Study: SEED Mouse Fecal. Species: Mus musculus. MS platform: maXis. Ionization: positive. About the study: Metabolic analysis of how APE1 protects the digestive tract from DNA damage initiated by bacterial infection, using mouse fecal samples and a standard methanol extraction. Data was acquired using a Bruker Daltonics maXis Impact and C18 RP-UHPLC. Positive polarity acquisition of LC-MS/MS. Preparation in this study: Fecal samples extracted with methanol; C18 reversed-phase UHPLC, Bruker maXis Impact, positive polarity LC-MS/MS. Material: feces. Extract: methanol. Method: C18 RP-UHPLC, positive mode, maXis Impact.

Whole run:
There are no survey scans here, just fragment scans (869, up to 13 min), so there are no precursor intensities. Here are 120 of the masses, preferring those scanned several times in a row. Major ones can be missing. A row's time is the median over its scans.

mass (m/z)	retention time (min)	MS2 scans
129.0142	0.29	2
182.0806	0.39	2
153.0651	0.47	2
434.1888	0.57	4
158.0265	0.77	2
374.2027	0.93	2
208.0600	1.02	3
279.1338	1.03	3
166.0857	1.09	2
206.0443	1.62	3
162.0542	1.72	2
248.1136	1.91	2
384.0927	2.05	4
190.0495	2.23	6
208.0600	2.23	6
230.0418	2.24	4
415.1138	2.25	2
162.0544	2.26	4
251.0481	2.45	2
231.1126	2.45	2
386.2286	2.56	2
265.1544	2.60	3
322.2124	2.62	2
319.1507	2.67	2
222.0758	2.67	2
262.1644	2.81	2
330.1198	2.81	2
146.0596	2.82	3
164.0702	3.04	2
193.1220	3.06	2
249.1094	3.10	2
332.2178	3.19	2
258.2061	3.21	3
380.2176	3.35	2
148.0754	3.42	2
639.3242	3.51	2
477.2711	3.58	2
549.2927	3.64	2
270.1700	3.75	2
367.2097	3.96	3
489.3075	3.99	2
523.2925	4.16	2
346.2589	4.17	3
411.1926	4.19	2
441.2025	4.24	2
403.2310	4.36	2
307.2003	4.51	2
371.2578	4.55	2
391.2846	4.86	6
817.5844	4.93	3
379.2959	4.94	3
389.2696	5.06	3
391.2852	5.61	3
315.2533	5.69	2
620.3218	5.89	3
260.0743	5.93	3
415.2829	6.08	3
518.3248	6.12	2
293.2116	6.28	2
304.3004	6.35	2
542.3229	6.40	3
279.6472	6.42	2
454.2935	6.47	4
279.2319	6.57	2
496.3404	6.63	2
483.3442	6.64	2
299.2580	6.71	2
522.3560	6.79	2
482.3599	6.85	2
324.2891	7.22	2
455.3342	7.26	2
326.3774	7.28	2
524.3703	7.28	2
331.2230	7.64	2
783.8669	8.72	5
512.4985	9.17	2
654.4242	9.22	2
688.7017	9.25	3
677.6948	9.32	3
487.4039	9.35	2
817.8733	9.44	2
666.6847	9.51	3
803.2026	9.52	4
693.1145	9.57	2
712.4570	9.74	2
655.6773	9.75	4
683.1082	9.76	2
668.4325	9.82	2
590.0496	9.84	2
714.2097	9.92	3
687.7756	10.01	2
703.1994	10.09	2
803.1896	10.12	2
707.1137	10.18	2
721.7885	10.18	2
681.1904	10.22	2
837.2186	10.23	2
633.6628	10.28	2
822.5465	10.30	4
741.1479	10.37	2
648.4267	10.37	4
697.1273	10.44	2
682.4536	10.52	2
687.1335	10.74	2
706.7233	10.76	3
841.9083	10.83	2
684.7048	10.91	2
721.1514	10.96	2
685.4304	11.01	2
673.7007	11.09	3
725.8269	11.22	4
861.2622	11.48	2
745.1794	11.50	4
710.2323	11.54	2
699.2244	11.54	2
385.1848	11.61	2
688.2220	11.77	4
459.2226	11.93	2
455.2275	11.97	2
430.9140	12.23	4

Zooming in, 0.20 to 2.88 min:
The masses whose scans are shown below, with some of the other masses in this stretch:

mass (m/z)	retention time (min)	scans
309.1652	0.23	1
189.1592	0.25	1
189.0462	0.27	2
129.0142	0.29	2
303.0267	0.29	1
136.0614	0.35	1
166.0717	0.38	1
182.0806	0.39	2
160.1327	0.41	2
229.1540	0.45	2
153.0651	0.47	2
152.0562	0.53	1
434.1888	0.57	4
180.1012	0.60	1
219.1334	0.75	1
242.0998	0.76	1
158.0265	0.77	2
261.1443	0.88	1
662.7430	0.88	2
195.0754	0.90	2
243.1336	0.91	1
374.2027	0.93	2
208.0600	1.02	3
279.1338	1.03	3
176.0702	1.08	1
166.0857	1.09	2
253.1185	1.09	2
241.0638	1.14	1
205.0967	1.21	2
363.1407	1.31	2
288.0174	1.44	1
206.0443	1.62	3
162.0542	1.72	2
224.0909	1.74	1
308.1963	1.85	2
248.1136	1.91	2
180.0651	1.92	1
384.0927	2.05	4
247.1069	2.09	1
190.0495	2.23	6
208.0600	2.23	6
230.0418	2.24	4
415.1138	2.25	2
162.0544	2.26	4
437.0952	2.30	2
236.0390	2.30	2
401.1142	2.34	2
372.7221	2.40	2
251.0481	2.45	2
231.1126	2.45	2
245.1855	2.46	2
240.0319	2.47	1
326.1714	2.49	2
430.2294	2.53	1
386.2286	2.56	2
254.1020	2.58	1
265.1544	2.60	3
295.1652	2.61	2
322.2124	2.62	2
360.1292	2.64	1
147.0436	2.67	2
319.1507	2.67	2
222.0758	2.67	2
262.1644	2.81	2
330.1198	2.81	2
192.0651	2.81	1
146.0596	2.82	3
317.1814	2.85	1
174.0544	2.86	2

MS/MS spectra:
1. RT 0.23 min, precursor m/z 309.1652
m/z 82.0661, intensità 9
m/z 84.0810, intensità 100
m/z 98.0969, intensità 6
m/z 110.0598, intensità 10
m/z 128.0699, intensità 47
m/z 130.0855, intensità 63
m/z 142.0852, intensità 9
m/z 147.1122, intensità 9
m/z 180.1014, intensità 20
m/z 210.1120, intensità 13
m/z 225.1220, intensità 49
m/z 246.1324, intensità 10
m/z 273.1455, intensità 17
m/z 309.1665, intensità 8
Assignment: Tentative: fructosyl-lysine (C12H24N2O7, [M+H]+), NC(CCCCNCC(=O)C(O)C(O)C(O)CO)C(=O)O, or a close isomer. Class: Organic acids and derivatives / Carboxylic acids and derivatives.
Fragment ions: 82.0661 C5H8N+; 84.0810 C5H10N+; 98.0969 C6H12N+; 110.0598 C6H8NO+; 128.0699 C6H10NO2+; 130.0855 C6H12NO2+; 142.0852 C7H12NO2+; 147.1122 C6H15N2O2+; 180.1014 C10H14NO2+; 210.1120 C11H16NO3+; 225.1220 C11H17N2O3+; 273.1455 C12H21N2O5+; 309.1665 C12H25N2O7+ (precursor)

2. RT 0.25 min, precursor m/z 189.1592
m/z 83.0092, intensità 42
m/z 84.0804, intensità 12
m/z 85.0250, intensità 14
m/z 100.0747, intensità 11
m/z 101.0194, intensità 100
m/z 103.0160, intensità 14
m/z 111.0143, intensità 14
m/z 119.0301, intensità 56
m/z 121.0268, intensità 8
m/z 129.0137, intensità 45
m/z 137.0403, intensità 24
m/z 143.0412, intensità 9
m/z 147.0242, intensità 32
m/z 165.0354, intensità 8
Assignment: Ion formula C9H21N2O2+; adduct and structure open. A better scan would help confirm this. Much of the strong signal is not assigned to this ion.

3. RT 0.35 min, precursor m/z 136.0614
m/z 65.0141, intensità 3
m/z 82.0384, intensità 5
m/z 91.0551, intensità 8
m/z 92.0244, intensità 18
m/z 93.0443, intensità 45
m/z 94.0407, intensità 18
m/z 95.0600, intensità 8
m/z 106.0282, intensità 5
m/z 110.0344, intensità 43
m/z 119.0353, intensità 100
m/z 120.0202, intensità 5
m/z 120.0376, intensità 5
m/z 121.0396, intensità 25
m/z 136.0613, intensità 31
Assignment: Ion formula C5H6N5+; adduct and structure open. Likely class: Imidazopyrimidines.
Fragment ions: 92.0244 C4H2N3+; 94.0407 C4H4N3+; 119.0353 C5H3N4+; 136.0613 C5H6N5+ (precursor)

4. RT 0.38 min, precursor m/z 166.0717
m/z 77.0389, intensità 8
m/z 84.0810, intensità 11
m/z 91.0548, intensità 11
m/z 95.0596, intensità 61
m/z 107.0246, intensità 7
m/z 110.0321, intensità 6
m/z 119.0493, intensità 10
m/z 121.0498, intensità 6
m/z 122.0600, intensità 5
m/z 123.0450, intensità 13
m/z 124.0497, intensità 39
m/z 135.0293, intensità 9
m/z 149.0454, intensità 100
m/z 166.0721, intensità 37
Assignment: Ion C6H8N5O+, likely [M+H]+ of C6H7N5O; structure open. Likely class: Imidazopyrimidines.
Fragment ions: 95.0596 C5H7N2+; 107.0246 C5H3N2O+; 121.0498 C5H5N4+; 124.0497 C5H6N3O+; 135.0293 C5H3N4O+; 149.0454 C6H5N4O+; 166.0721 C6H8N5O+ (precursor)
Chance of each structure for C6H7N5O [M+H]+: 7-MeG, Cn1cnc2nc(N)nc(O)c21 0.13; 1-Methylguanine, Cn1c(N)nc2nc[nH]c2c1=O 0.09; other 0.78

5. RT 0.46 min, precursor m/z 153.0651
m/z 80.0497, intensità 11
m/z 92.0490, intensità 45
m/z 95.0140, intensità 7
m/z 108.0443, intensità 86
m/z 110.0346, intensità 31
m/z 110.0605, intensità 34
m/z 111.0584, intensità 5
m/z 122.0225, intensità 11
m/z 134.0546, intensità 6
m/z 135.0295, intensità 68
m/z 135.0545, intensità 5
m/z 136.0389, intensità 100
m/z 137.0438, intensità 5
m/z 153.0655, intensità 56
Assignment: C7H8N2O2, seen as [M+H]+; assigned to N1-Methyl-2-pyridone-5-carboxamide, Cn1cc(C(N)=O)ccc1=O. Likely class: Pyridines and derivatives.
Fragment ions: 80.0497 C5H6N+; 92.0490 C6H6N+; 108.0443 C6H6NO+; 110.0605 C6H8NO+; 122.0225 C6H4NO2+; 135.0545 C7H7N2O+; 136.0389 C7H6NO2+; 153.0655 C7H9N2O2+ (precursor)
Chance of each structure for C7H8N2O2 [M+H]+: N1-Methyl-2-pyridone-5-carboxamide, Cn1cc(C(N)=O)ccc1=O 0.93; other 0.07

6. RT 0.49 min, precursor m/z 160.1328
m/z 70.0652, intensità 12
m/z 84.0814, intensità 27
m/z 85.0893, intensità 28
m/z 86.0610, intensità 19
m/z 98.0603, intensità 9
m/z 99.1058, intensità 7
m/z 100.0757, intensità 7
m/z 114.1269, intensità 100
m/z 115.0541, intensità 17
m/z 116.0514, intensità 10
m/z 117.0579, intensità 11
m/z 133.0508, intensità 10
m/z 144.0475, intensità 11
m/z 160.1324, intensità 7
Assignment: Ion formula C8H18NO2+; adduct and structure open. Likely class: Carboxylic acids and derivatives.
Fragment ions: 70.0652 C4H8N+; 84.0814 C5H10N+; 86.0610 C4H8NO+; 98.0603 C5H8NO+; 100.0757 C5H10NO+; 114.1269 C7H16N+; 160.1324 C8H18NO2+ (precursor)

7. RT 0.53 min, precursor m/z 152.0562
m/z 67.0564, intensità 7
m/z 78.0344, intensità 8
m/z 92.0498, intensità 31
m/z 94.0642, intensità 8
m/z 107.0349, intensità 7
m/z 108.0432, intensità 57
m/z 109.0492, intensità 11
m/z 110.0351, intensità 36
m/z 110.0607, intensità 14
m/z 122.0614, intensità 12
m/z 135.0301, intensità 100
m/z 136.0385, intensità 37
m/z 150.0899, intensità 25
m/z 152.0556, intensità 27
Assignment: Ion formula C5H6N5O+; adduct and structure open. A better scan would help confirm this.
Fragment ions: 107.0349 C4H3N4+; 108.0432 C4H4N4+•; 110.0351 C4H4N3O+; 135.0301 C5H3N4O+; 136.0385 C5H4N4O+•; 152.0556 C5H6N5O+ (precursor)

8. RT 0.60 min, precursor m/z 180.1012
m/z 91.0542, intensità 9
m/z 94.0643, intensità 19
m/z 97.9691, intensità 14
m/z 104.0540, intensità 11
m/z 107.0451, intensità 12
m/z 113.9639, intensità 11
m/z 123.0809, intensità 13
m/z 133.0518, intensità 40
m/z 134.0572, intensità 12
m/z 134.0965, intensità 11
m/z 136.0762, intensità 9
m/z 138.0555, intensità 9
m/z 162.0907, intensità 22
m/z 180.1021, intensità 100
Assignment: Ion C10H14NO2+, likely [M+H]+ of C10H13NO2; structure open.
Fragment ions: 91.0542 C7H7+; 94.0643 C6H8N+; 123.0809 C8H11O+; 133.0518 C8H7NO+•; 134.0965 C9H12N+; 136.0762 C8H10NO+; 138.0555 C7H8NO2+; 162.0907 C10H12NO+; 180.1021 C10H14NO2+ (precursor)

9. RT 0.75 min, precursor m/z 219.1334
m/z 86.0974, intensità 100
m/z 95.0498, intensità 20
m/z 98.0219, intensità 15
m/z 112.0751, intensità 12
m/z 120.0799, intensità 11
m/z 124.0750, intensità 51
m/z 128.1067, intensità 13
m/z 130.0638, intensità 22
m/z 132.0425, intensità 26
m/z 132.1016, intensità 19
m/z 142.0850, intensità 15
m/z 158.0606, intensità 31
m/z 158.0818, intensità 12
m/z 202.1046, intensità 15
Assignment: Ion C9H19N2O4+, likely [M+H]+ of C9H18N2O4; structure open. Likely class: Carboxylic acids and derivatives.
Fragment ions: 86.0974 C5H12N+; 95.0498 C6H7O+; 112.0751 C6H10NO+; 120.0799 C8H10N+; 124.0750 C7H10NO+; 128.1067 C7H14NO+; 130.0638 C9H8N+; 132.1016 C6H14NO2+; 142.0850 C7H12NO2+; 158.0818 C7H12NO3+

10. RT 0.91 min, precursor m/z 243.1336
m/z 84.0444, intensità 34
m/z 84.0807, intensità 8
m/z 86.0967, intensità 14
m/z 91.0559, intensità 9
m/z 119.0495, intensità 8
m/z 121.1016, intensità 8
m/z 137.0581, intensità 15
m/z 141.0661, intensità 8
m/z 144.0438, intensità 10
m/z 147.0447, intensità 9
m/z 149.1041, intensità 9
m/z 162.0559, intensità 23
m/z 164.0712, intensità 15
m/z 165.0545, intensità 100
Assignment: Ion formula C11H19N2O4+; adduct and structure open.
Fragment ions: 84.0444 C4H6NO+; 84.0807 C5H10N+; 86.0967 C5H12N+; 119.0495 C8H7O+; 121.1016 C9H13+; 141.0661 C6H9N2O2+; 144.0438 C9H6NO+; 147.0447 C9H7O2+; 162.0559 C9H8NO2+; 164.0712 C9H10NO2+; 165.0545 C9H9O3+

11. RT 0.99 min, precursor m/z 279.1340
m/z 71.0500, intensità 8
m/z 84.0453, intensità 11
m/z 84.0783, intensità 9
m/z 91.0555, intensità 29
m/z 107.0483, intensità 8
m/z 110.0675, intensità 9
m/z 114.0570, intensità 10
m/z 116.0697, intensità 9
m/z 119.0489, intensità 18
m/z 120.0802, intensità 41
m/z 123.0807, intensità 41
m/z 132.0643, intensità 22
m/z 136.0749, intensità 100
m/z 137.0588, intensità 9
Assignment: Ion C14H19N2O4+, likely [M+H]+ of C14H18N2O4; structure open. Likely class: Carboxylic acids and derivatives.
Fragment ions: 71.0500 C4H7O+; 84.0453 C4H6NO+; 107.0483 C7H7O+; 116.0697 C5H10NO2+; 119.0489 C8H7O+; 120.0802 C8H10N+; 123.0807 C8H11O+; 132.0643 C5H10NO3+; 136.0749 C8H10NO+; 137.0588 C8H9O2+
Chance of each structure for C14H18N2O4 [M+H]+: NC(Cc1ccccc1)C(=O)N1CC(O)CC1C(=O)O 0.08; prolyltyrosine, O=C(O)C(Cc1ccc(O)cc1)NC(=O)C1CCCN1 0.05; other 0.87

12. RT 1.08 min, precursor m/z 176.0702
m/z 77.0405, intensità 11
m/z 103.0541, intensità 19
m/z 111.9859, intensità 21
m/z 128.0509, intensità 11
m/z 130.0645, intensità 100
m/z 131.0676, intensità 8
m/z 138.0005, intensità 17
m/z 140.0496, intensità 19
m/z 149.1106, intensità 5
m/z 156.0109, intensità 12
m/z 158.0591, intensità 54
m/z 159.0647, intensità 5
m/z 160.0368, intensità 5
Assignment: Ion C10H10NO2+, likely [M+H]+ of C10H9NO2; structure open. Likely class: Quinolines and derivatives. A better scan would help confirm this.
Fragment ions: 103.0541 C8H7+; 130.0645 C9H8N+; 140.0496 C10H6N+; 158.0591 C10H8NO+
Chance of each structure for C10H9NO2 [M+H]+: 4-hydroxy-3-methyl-1H-quinolin-2-one, Cc1c(O)c2ccccc2[nH]c1=O 0.31; 7-hydroxy-8-methyl-1H-quinolin-2-one, Cc1c(O)ccc2ccc(=O)[nH]c12 0.03; other 0.66

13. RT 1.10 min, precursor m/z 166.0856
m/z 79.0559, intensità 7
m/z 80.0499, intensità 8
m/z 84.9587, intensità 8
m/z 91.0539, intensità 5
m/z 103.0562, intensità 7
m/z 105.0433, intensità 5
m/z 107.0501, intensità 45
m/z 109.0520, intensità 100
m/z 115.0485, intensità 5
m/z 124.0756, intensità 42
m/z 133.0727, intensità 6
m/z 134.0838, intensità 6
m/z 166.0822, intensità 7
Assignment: Ion C9H12NO2+, likely [M+H]+ of C9H11NO2; structure open.
Fragment ions: 80.0499 C5H6N+; 91.0539 C7H7+; 107.0501 C7H7O+; 109.0520 C6H7NO+•; 124.0756 C7H10NO+
Chance of each structure for C9H11NO2 [M+H]+: N-(4-hydroxy-2-methylphenyl)acetamide, CC(=O)Nc1ccc(O)cc1C 0.21; other 0.79

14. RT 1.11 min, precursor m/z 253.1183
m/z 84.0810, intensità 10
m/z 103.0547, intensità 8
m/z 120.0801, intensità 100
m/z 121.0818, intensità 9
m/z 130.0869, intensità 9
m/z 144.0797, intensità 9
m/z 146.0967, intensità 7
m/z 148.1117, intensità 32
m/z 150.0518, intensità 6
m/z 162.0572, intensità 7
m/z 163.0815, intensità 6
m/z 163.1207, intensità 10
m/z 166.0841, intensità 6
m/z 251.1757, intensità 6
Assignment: Ion C12H17N2O4+, likely [M+H]+ of C12H16N2O4; structure open. Likely class: Carboxylic acids and derivatives.
Fragment ions: 84.0810 C5H10N+; 103.0547 C8H7+; 120.0801 C8H10N+; 130.0869 C6H12NO2+; 144.0797 C10H10N+; 146.0967 C10H12N+; 148.1117 C10H14N+

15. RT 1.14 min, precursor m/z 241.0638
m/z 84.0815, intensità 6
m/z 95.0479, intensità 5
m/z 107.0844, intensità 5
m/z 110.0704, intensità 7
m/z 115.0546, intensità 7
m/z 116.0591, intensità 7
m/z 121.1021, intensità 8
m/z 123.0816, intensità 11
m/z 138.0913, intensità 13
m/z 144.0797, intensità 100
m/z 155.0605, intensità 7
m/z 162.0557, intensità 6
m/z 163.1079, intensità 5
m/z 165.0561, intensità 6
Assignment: Best ion formula, uncertain: C10H13N2O3S+.
Fragment ions: 84.0815 C5H10N+; 95.0479 C6H7O+; 107.0844 C8H11+; 115.0546 C9H7+; 121.1021 C9H13+; 138.0913 C8H12NO+; 144.0797 C10H10N+; 155.0605 C10H7N2+; 162.0557 C9H8NO2+

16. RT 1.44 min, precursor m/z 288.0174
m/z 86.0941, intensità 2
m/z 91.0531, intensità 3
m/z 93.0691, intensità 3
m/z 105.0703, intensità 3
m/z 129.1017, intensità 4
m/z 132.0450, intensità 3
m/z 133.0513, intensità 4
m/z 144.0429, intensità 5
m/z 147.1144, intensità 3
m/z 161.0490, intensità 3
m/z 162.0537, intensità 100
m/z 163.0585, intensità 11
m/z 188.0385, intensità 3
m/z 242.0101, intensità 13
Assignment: Ion C10H10NO7S+, likely [M+H]+ of C10H9NO7S; structure open.
Fragment ions: 162.0537 C9H8NO2+; 242.0101 C9H8NO5S+
Chance of each structure for C10H9NO7S [M+H]+: O=C(O)CC1C(=O)Nc2ccc(OS(=O)(=O)O)cc21 (in silico) 0.17; other 0.83

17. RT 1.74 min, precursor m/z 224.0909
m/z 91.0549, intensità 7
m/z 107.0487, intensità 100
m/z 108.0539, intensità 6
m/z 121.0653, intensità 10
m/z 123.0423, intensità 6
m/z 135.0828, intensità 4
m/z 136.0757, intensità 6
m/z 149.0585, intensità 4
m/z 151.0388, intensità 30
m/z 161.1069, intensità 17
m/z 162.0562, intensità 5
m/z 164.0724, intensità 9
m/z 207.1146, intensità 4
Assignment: Ion formula C11H14NO4+; adduct and structure open.
Fragment ions: 91.0549 C7H7+; 107.0487 C7H7O+; 121.0653 C8H9O+; 136.0757 C8H10NO+; 151.0388 C8H7O3+

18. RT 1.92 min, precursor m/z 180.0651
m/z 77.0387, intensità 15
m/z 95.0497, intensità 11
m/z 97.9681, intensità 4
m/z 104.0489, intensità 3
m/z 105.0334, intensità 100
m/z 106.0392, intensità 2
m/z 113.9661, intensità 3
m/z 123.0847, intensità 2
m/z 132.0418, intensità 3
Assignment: Ion formula C9H10NO3+; adduct and structure open. Likely class: Benzene and substituted derivatives.
Fragment ions: 77.0387 C6H5+; 95.0497 C6H7O+; 105.0334 C7H5O+

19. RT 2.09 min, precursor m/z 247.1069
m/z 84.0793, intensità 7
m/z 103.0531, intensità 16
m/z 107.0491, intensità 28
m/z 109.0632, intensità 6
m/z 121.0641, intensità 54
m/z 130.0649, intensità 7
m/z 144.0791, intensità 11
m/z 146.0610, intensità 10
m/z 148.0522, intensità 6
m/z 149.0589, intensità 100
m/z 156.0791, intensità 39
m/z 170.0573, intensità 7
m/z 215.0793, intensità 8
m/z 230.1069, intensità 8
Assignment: Ion C13H15N2O3+, likely [M+H]+ of C13H14N2O3; structure open.
Fragment ions: 103.0531 C8H7+; 107.0491 C7H7O+; 121.0641 C8H9O+; 130.0649 C9H8N+; 146.0610 C9H8NO+; 149.0589 C9H9O2+
Chance of each structure for C13H14N2O3 [M+H]+: Cc1cc(NC(=O)c2c(C)cc(O)cc2C)no1 (in silico) 0.10; Cc1cc(NC(=O)c2c(C)ccc(O)c2C)no1 (in silico) 0.05; other 0.85

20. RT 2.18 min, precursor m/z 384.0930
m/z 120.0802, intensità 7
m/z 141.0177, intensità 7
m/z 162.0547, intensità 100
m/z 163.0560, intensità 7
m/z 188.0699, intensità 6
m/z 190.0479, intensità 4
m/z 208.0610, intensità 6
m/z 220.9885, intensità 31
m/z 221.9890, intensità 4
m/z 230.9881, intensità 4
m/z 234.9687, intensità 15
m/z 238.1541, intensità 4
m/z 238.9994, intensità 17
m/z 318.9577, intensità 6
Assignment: Ion C16H18NO10+, likely [M+H]+ of C16H17NO10; structure open. A better scan would help confirm this.
Fragment ions: 120.0802 C8H10N+; 141.0177 C6H5O4+; 162.0547 C9H8NO2+; 188.0699 C11H10NO2+; 208.0610 C10H10NO4+

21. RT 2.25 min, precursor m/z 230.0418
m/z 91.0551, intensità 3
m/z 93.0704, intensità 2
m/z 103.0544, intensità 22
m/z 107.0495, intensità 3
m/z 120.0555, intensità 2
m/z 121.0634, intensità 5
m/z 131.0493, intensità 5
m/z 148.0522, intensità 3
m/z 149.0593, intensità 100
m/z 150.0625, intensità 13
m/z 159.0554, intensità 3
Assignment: Low-mass fragments fit 103.0544 C8H7+. Ranked ion formulas (unconfirmed): C8H12N3OS2+ 0.31; C10H9NNaO4+ 0.10.

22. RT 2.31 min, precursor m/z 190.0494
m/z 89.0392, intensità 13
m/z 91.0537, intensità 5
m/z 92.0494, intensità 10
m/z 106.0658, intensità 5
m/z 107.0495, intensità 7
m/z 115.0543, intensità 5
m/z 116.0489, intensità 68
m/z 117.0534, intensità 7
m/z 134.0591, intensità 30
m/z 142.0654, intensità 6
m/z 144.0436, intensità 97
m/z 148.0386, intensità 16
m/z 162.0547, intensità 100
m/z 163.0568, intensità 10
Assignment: Ion formula C10H8NO3+; adduct and structure open.
Fragment ions: 89.0392 C7H5+; 91.0537 C7H7+; 92.0494 C6H6N+; 106.0658 C7H8N+; 107.0495 C7H7O+; 115.0543 C9H7+; 116.0489 C8H6N+; 134.0591 C8H8NO+; 144.0436 C9H6NO+; 148.0386 C8H6NO2+; 162.0547 C9H8NO2+

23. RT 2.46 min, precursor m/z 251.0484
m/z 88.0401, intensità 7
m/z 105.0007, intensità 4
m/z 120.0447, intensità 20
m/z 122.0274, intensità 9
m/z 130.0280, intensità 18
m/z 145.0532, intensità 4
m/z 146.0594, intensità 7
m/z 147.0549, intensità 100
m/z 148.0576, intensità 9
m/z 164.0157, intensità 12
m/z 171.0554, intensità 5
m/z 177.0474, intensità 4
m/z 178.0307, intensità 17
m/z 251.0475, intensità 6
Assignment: Ion C11H11N2O3S+, likely [M+H]+ of C11H10N2O3S; structure open.
Fragment ions: 88.0401 C3H6NO2+; 120.0447 C7H6NO+; 146.0594 C9H8NO+; 147.0549 C8H7N2O+; 164.0157 C8H6NOS+; 171.0554 C10H7N2O+; 177.0474 C9H9N2S+; 178.0307 C9H8NOS+; 251.0475 C11H11N2O3S+ (precursor)
Chance of each structure for C11H10N2O3S [M+H]+: O=C(O)C1CSC2(N1)C(=O)Nc1ccccc12 0.19; O=C(O)C1CSC2Nc3ccccc3C(=O)N21 (in silico) 0.08; other 0.73

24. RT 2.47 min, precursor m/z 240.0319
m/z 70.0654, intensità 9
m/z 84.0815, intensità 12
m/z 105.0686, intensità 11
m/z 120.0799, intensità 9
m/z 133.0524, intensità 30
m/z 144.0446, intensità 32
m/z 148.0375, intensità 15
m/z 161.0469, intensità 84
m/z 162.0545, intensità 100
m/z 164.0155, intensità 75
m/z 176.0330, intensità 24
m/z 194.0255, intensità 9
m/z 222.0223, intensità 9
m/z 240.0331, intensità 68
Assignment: Ion C10H10NO4S+, likely [M+H]+ of C10H9NO4S; structure open.
Fragment ions: 105.0686 C8H9+; 120.0799 C8H10N+; 133.0524 C8H7NO+•; 144.0446 C9H6NO+; 161.0469 C9H7NO2+•; 162.0545 C9H8NO2+; 164.0155 C8H6NOS+; 176.0330 C9H6NO3+; 194.0255 C9H8NO2S+; 222.0223 C10H8NO3S+; 240.0331 C10H10NO4S+ (precursor)
Chance of each structure for C10H9NO4S [M+H]+: 4-hydroxy-3-methylsulfonyl-1H-quinolin-2-one, CS(=O)(=O)c1c(O)c2ccccc2[nH]c1=O 0.46; other 0.54

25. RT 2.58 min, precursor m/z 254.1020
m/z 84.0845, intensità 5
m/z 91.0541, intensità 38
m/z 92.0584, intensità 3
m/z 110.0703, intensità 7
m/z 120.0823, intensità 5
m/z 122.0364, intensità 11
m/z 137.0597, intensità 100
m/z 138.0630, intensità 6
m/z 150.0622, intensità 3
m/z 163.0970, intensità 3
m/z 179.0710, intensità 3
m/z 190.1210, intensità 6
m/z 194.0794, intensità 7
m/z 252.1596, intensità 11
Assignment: Ion formula C12H16NO5+; adduct and structure open.
Fragment ions: 91.0541 C7H7+; 122.0364 C7H6O2+•; 137.0597 C8H9O2+; 194.0794 C10H12NO3+

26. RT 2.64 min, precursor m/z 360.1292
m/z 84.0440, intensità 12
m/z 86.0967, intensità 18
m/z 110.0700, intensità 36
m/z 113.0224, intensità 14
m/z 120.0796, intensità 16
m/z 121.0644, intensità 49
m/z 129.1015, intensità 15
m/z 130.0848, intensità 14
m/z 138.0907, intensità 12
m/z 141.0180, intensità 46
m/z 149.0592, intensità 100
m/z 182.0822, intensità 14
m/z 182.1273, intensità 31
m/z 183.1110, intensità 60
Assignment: Low-mass fragments fit 86.0967 C5H12N+, 84.0440 C4H6NO+. Often a marker: 86.0967 (leucine or isoleucine immonium); isomers are possible.

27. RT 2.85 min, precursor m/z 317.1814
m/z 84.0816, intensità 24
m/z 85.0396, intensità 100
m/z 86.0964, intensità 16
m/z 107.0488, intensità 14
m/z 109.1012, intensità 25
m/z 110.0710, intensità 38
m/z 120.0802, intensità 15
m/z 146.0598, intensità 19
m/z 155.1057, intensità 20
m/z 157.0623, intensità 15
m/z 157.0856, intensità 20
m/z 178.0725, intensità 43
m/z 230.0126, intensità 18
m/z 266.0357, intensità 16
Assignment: Best ion formula, uncertain: C13H25N4O5+. This spectrum alone may not be enough to confirm it.
Fragment ions: 84.0816 C5H10N+; 85.0396 C3H5N2O+; 86.0964 C5H12N+; 107.0488 C7H7O+; 109.1012 C8H13+; 110.0710 C5H8N3+; 120.0802 C8H10N+; 146.0598 C9H8NO+; 155.1057 C9H15O2+; 157.0623 C9H7N3+•; 157.0856 C8H13O3+
Chance of each structure for C13H24N4O5 [M+H]+: Gln-Ala-Val, CC(NC(=O)C(N)CCC(N)=O)C(=O)NC(C(=O)O)C(C)C 0.30; other 0.70

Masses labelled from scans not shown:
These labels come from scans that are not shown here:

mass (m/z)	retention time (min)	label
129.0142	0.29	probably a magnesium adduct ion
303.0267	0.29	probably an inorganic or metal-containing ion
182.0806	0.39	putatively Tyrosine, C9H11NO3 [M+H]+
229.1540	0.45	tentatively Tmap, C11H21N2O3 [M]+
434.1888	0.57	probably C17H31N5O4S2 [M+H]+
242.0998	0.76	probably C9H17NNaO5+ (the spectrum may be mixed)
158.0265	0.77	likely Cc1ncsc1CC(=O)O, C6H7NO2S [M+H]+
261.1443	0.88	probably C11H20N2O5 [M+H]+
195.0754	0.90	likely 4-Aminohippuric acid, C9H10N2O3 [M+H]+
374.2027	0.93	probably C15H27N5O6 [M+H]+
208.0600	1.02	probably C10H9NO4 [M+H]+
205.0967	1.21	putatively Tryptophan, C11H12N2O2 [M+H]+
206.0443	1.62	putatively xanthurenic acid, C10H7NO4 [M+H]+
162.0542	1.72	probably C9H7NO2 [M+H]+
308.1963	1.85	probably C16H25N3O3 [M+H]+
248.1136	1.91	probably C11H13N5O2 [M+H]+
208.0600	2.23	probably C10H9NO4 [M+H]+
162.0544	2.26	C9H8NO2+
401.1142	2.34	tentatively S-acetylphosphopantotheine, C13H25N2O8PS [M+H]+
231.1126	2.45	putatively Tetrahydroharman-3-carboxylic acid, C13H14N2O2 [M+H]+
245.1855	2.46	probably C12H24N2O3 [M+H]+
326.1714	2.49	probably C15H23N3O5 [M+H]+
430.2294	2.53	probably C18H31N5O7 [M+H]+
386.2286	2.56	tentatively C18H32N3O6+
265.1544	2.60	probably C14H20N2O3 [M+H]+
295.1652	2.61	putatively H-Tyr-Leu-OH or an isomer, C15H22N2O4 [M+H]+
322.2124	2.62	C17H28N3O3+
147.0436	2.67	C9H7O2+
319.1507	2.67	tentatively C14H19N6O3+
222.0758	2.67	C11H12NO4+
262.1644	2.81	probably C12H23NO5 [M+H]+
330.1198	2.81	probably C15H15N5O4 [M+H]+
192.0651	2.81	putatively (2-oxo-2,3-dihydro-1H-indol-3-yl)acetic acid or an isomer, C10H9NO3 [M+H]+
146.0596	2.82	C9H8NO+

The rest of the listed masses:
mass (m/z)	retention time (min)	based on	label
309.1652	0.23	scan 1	tentatively fructosyl-lysine or an isomer, C12H24N2O7 [M+H]+
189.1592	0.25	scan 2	probably C9H21N2O2+ (the spectrum may be mixed)
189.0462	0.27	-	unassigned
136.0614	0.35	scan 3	C5H6N5+
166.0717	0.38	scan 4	probably C6H7N5O [M+H]+
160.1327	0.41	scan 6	C8H18NO2+
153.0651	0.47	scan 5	N1-Methyl-2-pyridone-5-carboxamide, C7H8N2O2 [M+H]+
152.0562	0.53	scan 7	probably C5H6N5O+
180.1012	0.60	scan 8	probably C10H13NO2 [M+H]+
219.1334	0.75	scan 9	probably C9H18N2O4 [M+H]+
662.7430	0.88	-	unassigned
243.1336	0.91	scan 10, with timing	probably [M+H-H2O]+ of the molecule that gives 261.1443 (C11H20N2O5)
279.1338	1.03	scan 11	probably C14H18N2O4 [M+H]+
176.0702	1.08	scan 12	probably C10H9NO2 [M+H]+
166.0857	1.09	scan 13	probably C9H11NO2 [M+H]+
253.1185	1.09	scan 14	probably C12H16N2O4 [M+H]+
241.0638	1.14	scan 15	tentatively C10H13N2O3S+
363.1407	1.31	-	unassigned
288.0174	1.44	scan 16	probably C10H9NO7S [M+H]+
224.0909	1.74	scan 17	C11H14NO4+
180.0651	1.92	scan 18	C9H10NO3+
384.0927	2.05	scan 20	probably C16H17NO10 [M+H]+
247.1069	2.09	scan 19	probably C13H14N2O3 [M+H]+
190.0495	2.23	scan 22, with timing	probably [M+H-H2O]+ of the molecule that gives 208.0600 (C10H9NO4)
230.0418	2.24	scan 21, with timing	probably [M+Na]+ of the molecule that gives 208.0600 (C10H9NO4)
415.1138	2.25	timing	probably [2M+H]+ of the molecule that gives 208.0600 (C10H9NO4)
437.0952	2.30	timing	probably [2M+Na]+ of the molecule that gives 208.0600 (C10H9NO4)
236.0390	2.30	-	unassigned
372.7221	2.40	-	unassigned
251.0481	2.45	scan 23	probably C11H10N2O3S [M+H]+
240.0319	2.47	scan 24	probably C10H9NO4S [M+H]+
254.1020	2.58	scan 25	C12H16NO5+
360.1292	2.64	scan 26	unassigned
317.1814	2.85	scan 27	tentatively C13H25N4O5+
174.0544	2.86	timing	probably [M+H-H2O]+ of the molecule that gives 192.0651 (putatively (2-oxo-2,3-dihydro-1H-indol-3-yl)acetic acid or an isomer)

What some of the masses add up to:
- At 0.88 min, 2 masses probably come from one molecule, C11H20N2O5: 261.1443 [M+H]+ and 243.1336 [M+H-H2O]+.
- At 2.23 min, 5 masses probably come from one molecule, C10H9NO4: 208.0600 [M+H]+, 230.0418 [M+Na]+, 190.0495 [M+H-H2O]+, 415.1138 [2M+H]+ and 437.0952 [2M+Na]+.
- At 2.81 min, 2 masses probably come from one molecule, putatively (2-oxo-2,3-dihydro-1H-indol-3-yl)acetic acid or an isomer (C10H9NO3): 192.0651 [M+H]+ and 174.0544 [M+H-H2O]+.